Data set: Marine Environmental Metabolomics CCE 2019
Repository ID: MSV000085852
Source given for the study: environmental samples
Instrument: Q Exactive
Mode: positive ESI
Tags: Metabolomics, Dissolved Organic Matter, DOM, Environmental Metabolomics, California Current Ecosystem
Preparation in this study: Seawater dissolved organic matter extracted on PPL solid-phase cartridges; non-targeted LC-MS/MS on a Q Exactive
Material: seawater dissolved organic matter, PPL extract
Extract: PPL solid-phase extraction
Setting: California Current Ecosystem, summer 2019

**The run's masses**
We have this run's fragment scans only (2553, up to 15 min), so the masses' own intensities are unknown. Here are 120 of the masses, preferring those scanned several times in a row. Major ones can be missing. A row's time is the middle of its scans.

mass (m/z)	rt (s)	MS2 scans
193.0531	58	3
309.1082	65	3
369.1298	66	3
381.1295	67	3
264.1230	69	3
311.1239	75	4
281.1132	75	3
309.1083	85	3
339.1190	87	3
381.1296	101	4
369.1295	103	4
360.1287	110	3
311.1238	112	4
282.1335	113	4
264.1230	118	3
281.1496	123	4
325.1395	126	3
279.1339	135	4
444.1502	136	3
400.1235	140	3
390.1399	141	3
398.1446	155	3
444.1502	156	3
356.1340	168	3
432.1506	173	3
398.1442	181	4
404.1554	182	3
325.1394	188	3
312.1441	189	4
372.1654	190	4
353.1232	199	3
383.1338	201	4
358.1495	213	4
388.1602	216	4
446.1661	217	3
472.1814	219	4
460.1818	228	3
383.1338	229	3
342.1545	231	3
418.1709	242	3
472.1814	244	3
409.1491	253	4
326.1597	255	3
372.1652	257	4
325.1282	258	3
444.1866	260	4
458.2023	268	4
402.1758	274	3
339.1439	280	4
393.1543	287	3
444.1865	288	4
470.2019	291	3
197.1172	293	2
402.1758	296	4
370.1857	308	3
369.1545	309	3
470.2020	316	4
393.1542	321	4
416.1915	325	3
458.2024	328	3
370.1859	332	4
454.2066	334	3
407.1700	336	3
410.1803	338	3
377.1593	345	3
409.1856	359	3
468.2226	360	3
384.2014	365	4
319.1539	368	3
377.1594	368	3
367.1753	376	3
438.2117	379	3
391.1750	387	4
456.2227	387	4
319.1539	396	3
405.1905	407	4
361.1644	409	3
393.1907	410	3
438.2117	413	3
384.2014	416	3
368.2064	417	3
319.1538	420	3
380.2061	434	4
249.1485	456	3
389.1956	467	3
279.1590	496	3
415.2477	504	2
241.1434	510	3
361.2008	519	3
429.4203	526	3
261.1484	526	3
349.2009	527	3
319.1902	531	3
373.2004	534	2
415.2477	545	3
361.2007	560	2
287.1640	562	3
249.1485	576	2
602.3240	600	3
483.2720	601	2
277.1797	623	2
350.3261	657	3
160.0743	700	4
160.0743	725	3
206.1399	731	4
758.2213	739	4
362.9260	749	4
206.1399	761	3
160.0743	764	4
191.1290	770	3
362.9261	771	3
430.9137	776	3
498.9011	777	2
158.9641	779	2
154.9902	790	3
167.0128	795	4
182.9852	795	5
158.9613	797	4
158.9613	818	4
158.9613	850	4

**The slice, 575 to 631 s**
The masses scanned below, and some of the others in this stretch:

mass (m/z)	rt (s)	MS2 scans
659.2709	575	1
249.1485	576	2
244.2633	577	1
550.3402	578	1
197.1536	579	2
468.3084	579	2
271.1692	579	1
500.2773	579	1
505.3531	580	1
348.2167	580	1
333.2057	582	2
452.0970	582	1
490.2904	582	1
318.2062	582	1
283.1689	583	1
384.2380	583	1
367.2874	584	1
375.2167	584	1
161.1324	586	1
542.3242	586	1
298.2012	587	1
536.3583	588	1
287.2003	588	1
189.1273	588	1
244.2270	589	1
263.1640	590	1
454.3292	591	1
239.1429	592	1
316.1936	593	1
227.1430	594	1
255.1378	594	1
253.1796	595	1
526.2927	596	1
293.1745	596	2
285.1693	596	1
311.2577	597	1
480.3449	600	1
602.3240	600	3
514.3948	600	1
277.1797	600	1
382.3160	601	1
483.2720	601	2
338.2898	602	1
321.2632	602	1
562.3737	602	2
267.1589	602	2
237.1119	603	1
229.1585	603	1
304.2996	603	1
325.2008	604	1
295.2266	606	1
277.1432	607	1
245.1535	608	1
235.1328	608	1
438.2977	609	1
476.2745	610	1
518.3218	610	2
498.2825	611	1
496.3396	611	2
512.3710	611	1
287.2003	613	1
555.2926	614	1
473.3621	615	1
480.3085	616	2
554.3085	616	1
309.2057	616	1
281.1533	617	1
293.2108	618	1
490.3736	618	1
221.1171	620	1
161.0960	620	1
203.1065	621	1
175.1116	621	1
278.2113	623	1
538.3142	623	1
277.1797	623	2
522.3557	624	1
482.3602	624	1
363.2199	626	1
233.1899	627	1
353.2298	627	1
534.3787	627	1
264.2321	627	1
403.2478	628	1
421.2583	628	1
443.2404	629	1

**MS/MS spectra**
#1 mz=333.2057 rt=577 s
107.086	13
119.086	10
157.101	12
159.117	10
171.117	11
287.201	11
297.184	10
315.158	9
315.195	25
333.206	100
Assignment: Ion formula C20H29O4+; adduct and structure open.
Peaks: 107.086 = C8H11+; 119.086 = C9H11+; 159.117 = C12H15+; 171.117 = C13H15+; 287.201 = C19H27O2+ (CH2O2 lost); 333.206 = precursor

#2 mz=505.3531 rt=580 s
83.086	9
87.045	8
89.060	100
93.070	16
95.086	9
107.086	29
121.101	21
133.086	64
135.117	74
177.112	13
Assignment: Best ion formula, uncertain: C30H49O6+.
Peaks: 83.086 = C6H11+; 87.045 = C4H7O2+; 93.070 = C7H9+; 95.086 = C7H11+; 107.086 = C8H11+; 121.101 = C9H13+; 135.117 = C10H15+

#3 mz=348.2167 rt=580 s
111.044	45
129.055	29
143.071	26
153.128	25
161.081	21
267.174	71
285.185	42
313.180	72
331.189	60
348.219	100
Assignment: C20H30NO4+; most likely C20H26O4 as [M+NH4]+. No structure assigned.
Peaks: 111.044 = C6H7O2+; 129.055 = C6H9O3+; 143.071 = C7H11O3+; 153.128 = C10H17O+; 161.081 = C7H13O4+; 267.174 = C19H23O+; 348.219 = precursor

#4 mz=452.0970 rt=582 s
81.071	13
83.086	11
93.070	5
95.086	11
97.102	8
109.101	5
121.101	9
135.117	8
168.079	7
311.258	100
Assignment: Small ions: 135.117 C10H15+, 121.101 C9H13+, 109.101 C8H13+, 97.102 C7H13+, 95.086 C7H11+, 83.086 C6H11+, 81.071 C6H9+.

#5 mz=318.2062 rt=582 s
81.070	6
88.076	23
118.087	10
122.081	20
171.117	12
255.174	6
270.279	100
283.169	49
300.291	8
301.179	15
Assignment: Ion formula C19H28NO3+; adduct and structure open.

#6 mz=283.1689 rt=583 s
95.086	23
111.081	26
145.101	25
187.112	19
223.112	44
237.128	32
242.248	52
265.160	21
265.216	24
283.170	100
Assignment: Ion formula C19H23O2+; adduct and structure open.
Peaks: 95.086 = C7H11+; 111.081 = C7H11O+; 187.112 = C13H15O+ (C6H8O lost); 223.112 = C16H15O+ (C3H8O lost); 237.128 = C17H17O+ (C2H6O lost); 265.160 = C19H21O+ (H2O lost); 283.170 = precursor

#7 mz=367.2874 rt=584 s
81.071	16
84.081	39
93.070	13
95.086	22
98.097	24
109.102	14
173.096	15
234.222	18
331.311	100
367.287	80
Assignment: Losses from the precursor: HCl to 331.311. Small ions: 109.102 C8H13+, 98.097 C6H12N+, 95.086 C7H11+, 93.070 C7H9+, 84.081 C5H10N+. Commonly read as 84.081 (lysine or pipecolate immonium), though other structures fit.

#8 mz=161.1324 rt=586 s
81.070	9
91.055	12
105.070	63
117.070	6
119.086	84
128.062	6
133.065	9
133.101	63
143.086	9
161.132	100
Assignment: Ion formula C12H17+; adduct and structure open.
Peaks: 81.070 = C6H9+ (C6H8 lost); 91.055 = C7H7+ (C5H10 lost); 105.070 = C8H9+ (C4H8 lost); 117.070 = C9H9+ (C3H8 lost); 119.086 = C9H11+ (C3H6 lost); 161.132 = precursor

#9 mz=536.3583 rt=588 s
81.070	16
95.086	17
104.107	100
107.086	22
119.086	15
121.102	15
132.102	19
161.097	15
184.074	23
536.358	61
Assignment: Ion formula C30H50NO7+; adduct and structure open.
Peaks: 81.070 = C6H9+; 95.086 = C7H11+; 104.107 = C5H14NO+; 107.086 = C8H11+; 119.086 = C9H11+; 121.102 = C9H13+; 132.102 = C6H14NO2+; 161.097 = C11H13O+; 536.358 = precursor

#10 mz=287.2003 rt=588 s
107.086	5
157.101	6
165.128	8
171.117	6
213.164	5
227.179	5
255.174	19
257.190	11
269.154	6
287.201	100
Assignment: Ion formula C19H27O2+; adduct and structure open.
Peaks: 107.086 = C8H11+; 165.128 = C11H17O+; 171.117 = C13H15+; 213.164 = C16H21+ (C3H6O2 lost); 255.174 = C18H23O+ (CH4O lost); 287.201 = precursor

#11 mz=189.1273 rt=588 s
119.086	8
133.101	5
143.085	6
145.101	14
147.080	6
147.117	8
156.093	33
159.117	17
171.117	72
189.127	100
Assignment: Ion formula C13H17O+; adduct and structure open.
Peaks: 119.086 = C9H11+ (C4H6O lost); 143.085 = C11H11+ (C2H6O lost); 147.080 = C10H11O+ (C3H6 lost); 147.117 = C11H15+ (C2H2O lost); 156.093 = C12H12+•; 159.117 = C12H15+ (CH2O lost); 171.117 = C13H15+ (H2O lost); 189.127 = precursor

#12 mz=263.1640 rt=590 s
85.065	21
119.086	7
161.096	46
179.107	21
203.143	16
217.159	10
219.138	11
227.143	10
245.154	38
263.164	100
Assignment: Ion formula C16H23O3+; adduct and structure open.
Peaks: 85.065 = C5H9O+; 119.086 = C9H11+; 161.096 = C11H13O+; 179.107 = C11H15O2+ (C5H8O lost); 203.143 = C14H19O+ (C2H4O2 lost); 217.159 = C15H21O+ (CH2O2 lost); 219.138 = C14H19O2+ (C2H4O lost); 227.143 = C16H19O+ (2 H2O lost); 245.154 = C16H21O2+ (H2O lost); 263.164 = precursor

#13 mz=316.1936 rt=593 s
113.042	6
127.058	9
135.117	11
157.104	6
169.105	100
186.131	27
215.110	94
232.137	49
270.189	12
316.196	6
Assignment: C16H30NO3S+; most likely C16H29NO3S as [M+H]+. No structure assigned.
Peaks: 113.042 = C6H9S+; 127.058 = C7H11S+; 135.117 = C10H15+; 169.105 = C10H17S+; 186.131 = C10H20NS+; 215.110 = C11H19O2S+; 232.137 = C11H22NO2S+ (C5H8O lost); 270.189 = C15H28NOS+ (CH2O2 lost); 316.196 = precursor

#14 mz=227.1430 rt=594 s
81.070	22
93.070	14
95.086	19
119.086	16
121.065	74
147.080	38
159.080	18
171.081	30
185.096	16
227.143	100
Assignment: Ion formula C16H19O+; adduct and structure open.
Peaks: 81.070 = C6H9+; 93.070 = C7H9+; 95.086 = C7H11+; 119.086 = C9H11+; 121.065 = C8H9O+; 147.080 = C10H11O+ (C6H8 lost); 159.080 = C11H11O+ (C5H8 lost); 171.081 = C12H11O+ (C4H8 lost); 185.096 = C13H13O+ (C3H6 lost); 227.143 = precursor

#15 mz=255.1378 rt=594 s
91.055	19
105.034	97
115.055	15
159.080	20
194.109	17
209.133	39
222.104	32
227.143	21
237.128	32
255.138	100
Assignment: Ion formula C17H19O2+; adduct and structure open.
Peaks: 91.055 = C7H7+; 105.034 = C7H5O+; 115.055 = C9H7+; 159.080 = C11H11O+ (C6H8O lost); 194.109 = C15H14+•; 209.133 = C16H17+ (CH2O2 lost); 222.104 = C16H14O+•; 227.143 = C16H19O+ (CO lost); 237.128 = C17H17O+ (H2O lost); 255.138 = precursor

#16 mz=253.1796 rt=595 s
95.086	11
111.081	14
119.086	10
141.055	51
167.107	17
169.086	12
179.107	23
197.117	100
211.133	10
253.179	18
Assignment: C15H25O3+; most likely C15H24O3 as [M+H]+. No structure assigned.
Peaks: 95.086 = C7H11+; 111.081 = C7H11O+; 119.086 = C9H11+; 141.055 = C7H9O3+; 167.107 = C10H15O2+ (C5H10O lost); 169.086 = C9H13O3+ (C6H12 lost); 179.107 = C11H15O2+ (C4H10O lost); 197.117 = C11H17O3+ (C4H8 lost); 211.133 = C12H19O3+ (C3H6 lost); 253.179 = precursor

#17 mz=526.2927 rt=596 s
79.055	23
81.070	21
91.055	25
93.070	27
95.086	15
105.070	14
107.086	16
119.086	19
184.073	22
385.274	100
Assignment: Ion formula C27H45NO7P+; adduct and structure open.
Peaks: 79.055 = C6H7+; 81.070 = C6H9+; 91.055 = C7H7+; 93.070 = C7H9+; 95.086 = C7H11+; 105.070 = C8H9+; 107.086 = C8H11+; 119.086 = C9H11+; 184.073 = C5H15NO4P+; 385.274 = C25H37O3+

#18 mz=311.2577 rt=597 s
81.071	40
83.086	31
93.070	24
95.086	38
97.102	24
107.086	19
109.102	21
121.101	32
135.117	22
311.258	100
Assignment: Ion formula C19H35O3+; adduct and structure open.
Peaks: 81.071 = C6H9+; 83.086 = C6H11+; 93.070 = C7H9+; 95.086 = C7H11+; 97.102 = C7H13+; 107.086 = C8H11+; 109.102 = C8H13+; 121.101 = C9H13+; 135.117 = C10H15+; 311.258 = precursor

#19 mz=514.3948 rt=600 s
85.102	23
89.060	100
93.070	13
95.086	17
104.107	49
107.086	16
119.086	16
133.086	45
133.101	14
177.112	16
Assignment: Ion formula C25H56NO9+; adduct and structure open. Likely class: Organooxygen compounds.
Peaks: 85.102 = C6H13+; 89.060 = C4H9O2+; 93.070 = C7H9+; 95.086 = C7H11+; 107.086 = C8H11+; 119.086 = C9H11+; 177.112 = C8H17O4+

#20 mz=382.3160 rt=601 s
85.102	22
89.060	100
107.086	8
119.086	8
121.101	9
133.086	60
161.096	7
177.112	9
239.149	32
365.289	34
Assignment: C19H44NO6+; most likely C19H40O6 as [M+NH4]+. No structure assigned.
Peaks: 85.102 = C6H13+; 89.060 = C4H9O2+; 107.086 = C8H11+; 119.086 = C9H11+; 121.101 = C9H13+; 161.096 = C11H13O+; 177.112 = C8H17O4+; 239.149 = C10H23O6+
Candidates for C19H40O6 [M+NH4]+, with the chance of each: 3,6,9,12,15-Pentaoxatetracosan-1-ol, CCCCCCCCCOCCOCCOCCOCCOCCO 0.32; none of these 0.68

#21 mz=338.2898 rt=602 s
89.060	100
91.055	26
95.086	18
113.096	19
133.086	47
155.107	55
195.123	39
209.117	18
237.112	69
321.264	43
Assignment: C17H40NO5+; most likely C17H36O5 as [M+NH4]+. No structure assigned.
Peaks: 91.055 = C7H7+; 95.086 = C7H11+; 113.096 = C7H13O+; 155.107 = C9H15O2+; 195.123 = C8H19O5+; 321.264 = C17H37O5+ (NH3 lost)
Candidates for C17H36O5 [M+NH4]+, with the chance of each: 2-[2-[2-(2-nonoxyethoxy)ethoxy]ethoxy]ethanol, CCCCCCCCCOCCOCCOCCOCCO 0.18; none of these 0.82

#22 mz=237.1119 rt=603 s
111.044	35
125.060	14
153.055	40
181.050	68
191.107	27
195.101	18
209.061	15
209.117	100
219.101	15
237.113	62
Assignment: Ion formula C13H17O4+; adduct and structure open.
Peaks: 111.044 = C6H7O2+; 125.060 = C7H9O2+; 153.055 = C8H9O3+ (C5H8O lost); 181.050 = C9H9O4+ (C4H8 lost); 191.107 = C12H15O2+ (CH2O2 lost); 195.101 = C11H15O3+ (C2H2O lost); 209.117 = C12H17O3+ (CO lost); 237.113 = precursor

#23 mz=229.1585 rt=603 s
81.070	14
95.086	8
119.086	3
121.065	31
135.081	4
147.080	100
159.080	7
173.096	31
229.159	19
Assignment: Ion formula C16H21O+; adduct and structure open.
Peaks: 81.070 = C6H9+; 95.086 = C7H11+; 121.065 = C8H9O+; 135.081 = C9H11O+ (C7H10 lost); 147.080 = C10H11O+ (C6H10 lost); 159.080 = C11H11O+ (C5H10 lost); 229.159 = precursor

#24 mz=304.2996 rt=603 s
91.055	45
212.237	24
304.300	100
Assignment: Benzododecinium, CCCCCCCCCCCC[N+](C)(C)Cc1ccccc1 or a close isomer (C21H38N, [M]+).
Peaks: 91.055 = C7H7+; 212.237 = C14H30N+ (C7H8 lost); 304.300 = precursor

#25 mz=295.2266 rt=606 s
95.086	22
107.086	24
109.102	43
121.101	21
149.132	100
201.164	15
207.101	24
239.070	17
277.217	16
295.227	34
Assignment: Ion formula C18H31O3+; adduct and structure open.
Peaks: 95.086 = C7H11+; 107.086 = C8H11+; 109.102 = C8H13+; 121.101 = C9H13+; 149.132 = C11H17+; 201.164 = C15H21+; 277.217 = C18H29O2+ (H2O lost); 295.227 = precursor

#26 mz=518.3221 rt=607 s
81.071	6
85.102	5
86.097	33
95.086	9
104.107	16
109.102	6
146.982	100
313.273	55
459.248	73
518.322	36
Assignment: [M+Na]+ of LPC 16:0, C24H50NO7P.
Peaks: 81.071 = C6H9+; 85.102 = C6H13+; 86.097 = C5H12N+; 95.086 = C7H11+; 104.107 = C5H14NO+; 109.102 = C8H13+; 146.982 = C2H5NaO4P+; 518.322 = precursor

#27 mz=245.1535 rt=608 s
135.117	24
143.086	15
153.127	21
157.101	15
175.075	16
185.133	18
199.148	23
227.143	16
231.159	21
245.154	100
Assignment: Ion formula C16H21O2+; adduct and structure open.
Peaks: 135.117 = C10H15+; 143.086 = C11H11+; 153.127 = C10H17O+ (C6H4O lost); 175.075 = C11H11O2+ (C5H10 lost); 185.133 = C14H17+ (C2H4O2 lost); 199.148 = C15H19+ (CH2O2 lost); 227.143 = C16H19O+ (H2O lost); 245.154 = precursor

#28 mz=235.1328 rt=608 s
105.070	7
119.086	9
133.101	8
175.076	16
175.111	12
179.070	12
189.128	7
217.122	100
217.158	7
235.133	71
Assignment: C14H19O3+; most likely C14H18O3 as [M+H]+. No structure assigned.
Peaks: 105.070 = C8H9+; 119.086 = C9H11+; 175.076 = C11H11O2+ (C3H8O lost); 175.111 = C12H15O+ (C2H4O2 lost); 179.070 = C10H11O3+ (C4H8 lost); 189.128 = C13H17O+ (CH2O2 lost); 217.122 = C14H17O2+ (H2O lost); 235.133 = precursor

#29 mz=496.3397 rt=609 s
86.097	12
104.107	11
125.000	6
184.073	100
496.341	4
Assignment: Elutes with scan 26, and together they fit one molecule, C24H50NO7P, as [M+Na]+ there and [M+H]+ here. LPC 16:0, C24H50NO7P, [M+H]+; lysophosphatidylcholine by its class-specific fragments. The spectrum gives chain length, not branching or attachment site.
Peaks: 86.097 = C5H12N+; 104.107 = C5H14NO+; 125.000 = C2H6O4P+; 184.073 = C5H15NO4P+; 496.341 = precursor

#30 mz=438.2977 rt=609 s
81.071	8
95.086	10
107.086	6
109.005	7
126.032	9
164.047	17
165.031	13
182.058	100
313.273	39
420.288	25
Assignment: C21H45NO6P+; most likely C21H44NO6P as [M+H]+. No structure assigned.
Peaks: 81.071 = C6H9+; 95.086 = C7H11+; 107.086 = C8H11+; 109.005 = C2H6O3P+; 126.032 = C2H9NO3P+; 164.047 = C5H11NO3P+; 165.031 = C5H10O4P+; 182.058 = C5H13NO4P+; 420.288 = C21H43NO5P+ (H2O lost)

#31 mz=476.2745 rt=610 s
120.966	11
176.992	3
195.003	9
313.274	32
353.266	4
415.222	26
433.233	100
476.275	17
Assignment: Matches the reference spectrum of LPE 16:0: C21H44NO7P, ion [M+Na]+. The spectrum gives chain length, not branching or attachment site.
Peaks: 176.992 = C3H7NaO5P+; 195.003 = C3H9NaO6P+; 353.266 = C19H38NaO4+; 415.222 = C19H37NaO6P+ (C2H7NO lost); 433.233 = C19H39NaO7P+ (C2H5N lost); 476.275 = precursor

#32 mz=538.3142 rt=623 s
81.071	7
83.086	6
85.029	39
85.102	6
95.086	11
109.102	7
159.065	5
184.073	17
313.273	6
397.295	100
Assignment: Ion formula C25H49NO9P+; adduct and structure open.
Peaks: 81.071 = C6H9+; 83.086 = C6H11+; 85.029 = C4H5O2+; 85.102 = C6H13+; 95.086 = C7H11+; 109.102 = C8H13+; 159.065 = C7H11O4+; 184.073 = C5H15NO4P+; 397.295 = C23H41O5+

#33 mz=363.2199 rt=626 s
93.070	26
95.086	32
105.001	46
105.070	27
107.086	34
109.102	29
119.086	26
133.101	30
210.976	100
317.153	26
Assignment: Small ions: 119.086 C9H11+, 109.102 C8H13+, 107.086 C8H11+, 105.070 C8H9+, 95.086 C7H11+, 93.070 C7H9+.

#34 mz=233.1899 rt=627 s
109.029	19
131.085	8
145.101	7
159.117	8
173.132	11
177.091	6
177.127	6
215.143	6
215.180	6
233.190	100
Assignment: Ion formula C16H25O+; adduct and structure open.
Peaks: 131.085 = C10H11+; 159.117 = C12H15+ (C4H10O lost); 173.132 = C13H17+ (C3H8O lost); 177.127 = C12H17O+ (C4H8 lost); 215.180 = C16H23+ (H2O lost); 233.190 = precursor

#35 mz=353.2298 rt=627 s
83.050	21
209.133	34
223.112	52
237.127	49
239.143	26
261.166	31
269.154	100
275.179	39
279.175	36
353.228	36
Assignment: Best ion formula, uncertain: C18H34NaO5+. Another ion of the same compound would help confirm this.

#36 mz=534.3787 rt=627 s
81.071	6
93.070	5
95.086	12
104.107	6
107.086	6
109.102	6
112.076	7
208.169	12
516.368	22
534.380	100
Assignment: C31H52NO6+; most likely C31H51NO6 as [M+H]+. No structure assigned.
Peaks: 81.071 = C6H9+; 93.070 = C7H9+; 95.086 = C7H11+; 104.107 = C5H14NO+; 107.086 = C8H11+; 109.102 = C8H13+; 112.076 = C6H10NO+; 208.169 = C13H22NO+; 516.368 = C31H50NO5+ (H2O lost); 534.380 = precursor

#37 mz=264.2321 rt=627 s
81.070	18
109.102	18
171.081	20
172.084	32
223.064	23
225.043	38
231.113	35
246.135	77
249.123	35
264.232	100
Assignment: Ion formula C17H30NO+; adduct and structure open. This scan alone may not settle the call.

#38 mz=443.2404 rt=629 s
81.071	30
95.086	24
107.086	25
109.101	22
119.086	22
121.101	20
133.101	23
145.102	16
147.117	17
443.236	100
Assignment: Small ions: 147.117 C11H15+, 121.101 C9H13+, 119.086 C9H11+, 109.101 C8H13+, 107.086 C8H11+, 95.086 C7H11+.

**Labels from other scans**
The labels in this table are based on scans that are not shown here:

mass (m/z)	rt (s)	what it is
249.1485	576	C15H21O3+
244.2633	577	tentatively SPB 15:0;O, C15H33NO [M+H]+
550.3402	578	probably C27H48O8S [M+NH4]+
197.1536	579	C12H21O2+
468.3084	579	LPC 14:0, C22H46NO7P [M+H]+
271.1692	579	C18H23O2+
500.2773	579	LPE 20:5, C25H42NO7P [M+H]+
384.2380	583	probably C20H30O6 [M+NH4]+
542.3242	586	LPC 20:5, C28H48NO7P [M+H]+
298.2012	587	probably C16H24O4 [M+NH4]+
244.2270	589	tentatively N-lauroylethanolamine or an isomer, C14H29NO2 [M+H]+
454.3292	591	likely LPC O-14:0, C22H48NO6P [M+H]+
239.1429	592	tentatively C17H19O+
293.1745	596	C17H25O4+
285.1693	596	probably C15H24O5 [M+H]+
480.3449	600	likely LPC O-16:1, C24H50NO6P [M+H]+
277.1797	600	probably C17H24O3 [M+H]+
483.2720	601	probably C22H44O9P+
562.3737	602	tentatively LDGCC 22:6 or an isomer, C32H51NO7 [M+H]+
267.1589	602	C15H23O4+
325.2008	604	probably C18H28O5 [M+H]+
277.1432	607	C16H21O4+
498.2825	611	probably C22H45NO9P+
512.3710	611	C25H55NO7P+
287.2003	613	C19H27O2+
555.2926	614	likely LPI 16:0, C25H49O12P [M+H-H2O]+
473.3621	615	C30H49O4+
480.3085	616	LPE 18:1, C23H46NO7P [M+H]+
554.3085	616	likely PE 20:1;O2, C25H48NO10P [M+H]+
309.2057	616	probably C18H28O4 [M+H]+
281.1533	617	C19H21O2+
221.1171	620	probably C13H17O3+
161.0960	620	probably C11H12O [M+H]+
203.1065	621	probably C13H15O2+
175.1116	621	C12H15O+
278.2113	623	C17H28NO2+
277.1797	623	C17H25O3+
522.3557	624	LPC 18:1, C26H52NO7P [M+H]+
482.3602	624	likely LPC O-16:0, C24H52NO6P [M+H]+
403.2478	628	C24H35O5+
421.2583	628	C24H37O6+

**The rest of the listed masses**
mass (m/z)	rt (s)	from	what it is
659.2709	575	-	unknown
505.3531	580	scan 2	tentatively C30H49O6+
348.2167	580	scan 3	probably C20H26O4 [M+NH4]+
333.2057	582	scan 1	C20H29O4+
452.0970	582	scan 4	unknown
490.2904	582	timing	probably [M+Na]+ of the molecule that gives 468.3084 (LPC 14:0)
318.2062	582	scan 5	probably C19H28NO3+
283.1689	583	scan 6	C19H23O2+
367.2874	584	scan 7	unknown
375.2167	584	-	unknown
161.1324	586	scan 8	C12H17+
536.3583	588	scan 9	C30H50NO7+
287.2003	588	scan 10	C19H27O2+
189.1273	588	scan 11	C13H17O+
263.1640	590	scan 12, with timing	probably [M+H-H2O]+ of the molecule that gives 298.2012 (C16H24O4)
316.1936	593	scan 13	probably C16H29NO3S [M+H]+
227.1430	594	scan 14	C16H19O+
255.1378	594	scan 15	C17H19O2+
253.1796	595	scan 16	probably C15H24O3 [M+H]+
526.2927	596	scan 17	C27H45NO7P+
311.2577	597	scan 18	C19H35O3+
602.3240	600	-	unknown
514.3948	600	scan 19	C25H56NO9+
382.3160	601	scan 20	probably C19H40O6 [M+NH4]+
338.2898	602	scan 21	probably C17H36O5 [M+NH4]+
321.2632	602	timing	probably [M+H]+ of the molecule that gives 338.2898 (C17H36O5)
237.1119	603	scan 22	C13H17O4+
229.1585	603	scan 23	C16H21O+
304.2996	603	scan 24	Benzododecinium or an isomer, C21H38N [M]+, usually a lab contaminant
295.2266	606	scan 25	C18H31O3+
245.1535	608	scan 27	C16H21O2+
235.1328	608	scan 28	probably C14H18O3 [M+H]+
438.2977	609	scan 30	probably C21H44NO6P [M+H]+
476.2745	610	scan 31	putatively LPE 16:0, C21H44NO7P [M+Na]+
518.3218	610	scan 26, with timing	probably [M+Na]+ of the molecule that gives 496.3396 (LPC 16:0)
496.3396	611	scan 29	LPC 16:0, C24H50NO7P [M+H]+
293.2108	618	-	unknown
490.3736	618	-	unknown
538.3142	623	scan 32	C25H49NO9P+
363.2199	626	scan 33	unknown
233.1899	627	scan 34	C16H25O+
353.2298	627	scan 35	tentatively C18H34NaO5+
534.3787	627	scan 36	probably C31H51NO6 [M+H]+
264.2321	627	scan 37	probably C17H30NO+
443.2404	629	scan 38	unknown

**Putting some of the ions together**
- At 579 s, 2 masses probably come from one molecule, LPC 14:0 (C22H46NO7P): 468.3084 [M+H]+ and 490.2904 [M+Na]+.
- At 587 s, 2 masses probably come from one molecule, C16H24O4: 298.2012 [M+NH4]+ and 263.1640 [M+H-H2O]+.
- At 602 s, 2 masses probably come from one molecule, C17H36O5: 338.2898 [M+NH4]+ and 321.2632 [M+H]+.
- At 611 s, 2 masses probably come from one molecule, LPC 16:0 (C24H50NO7P): 496.3396 [M+H]+ and 518.3218 [M+Na]+.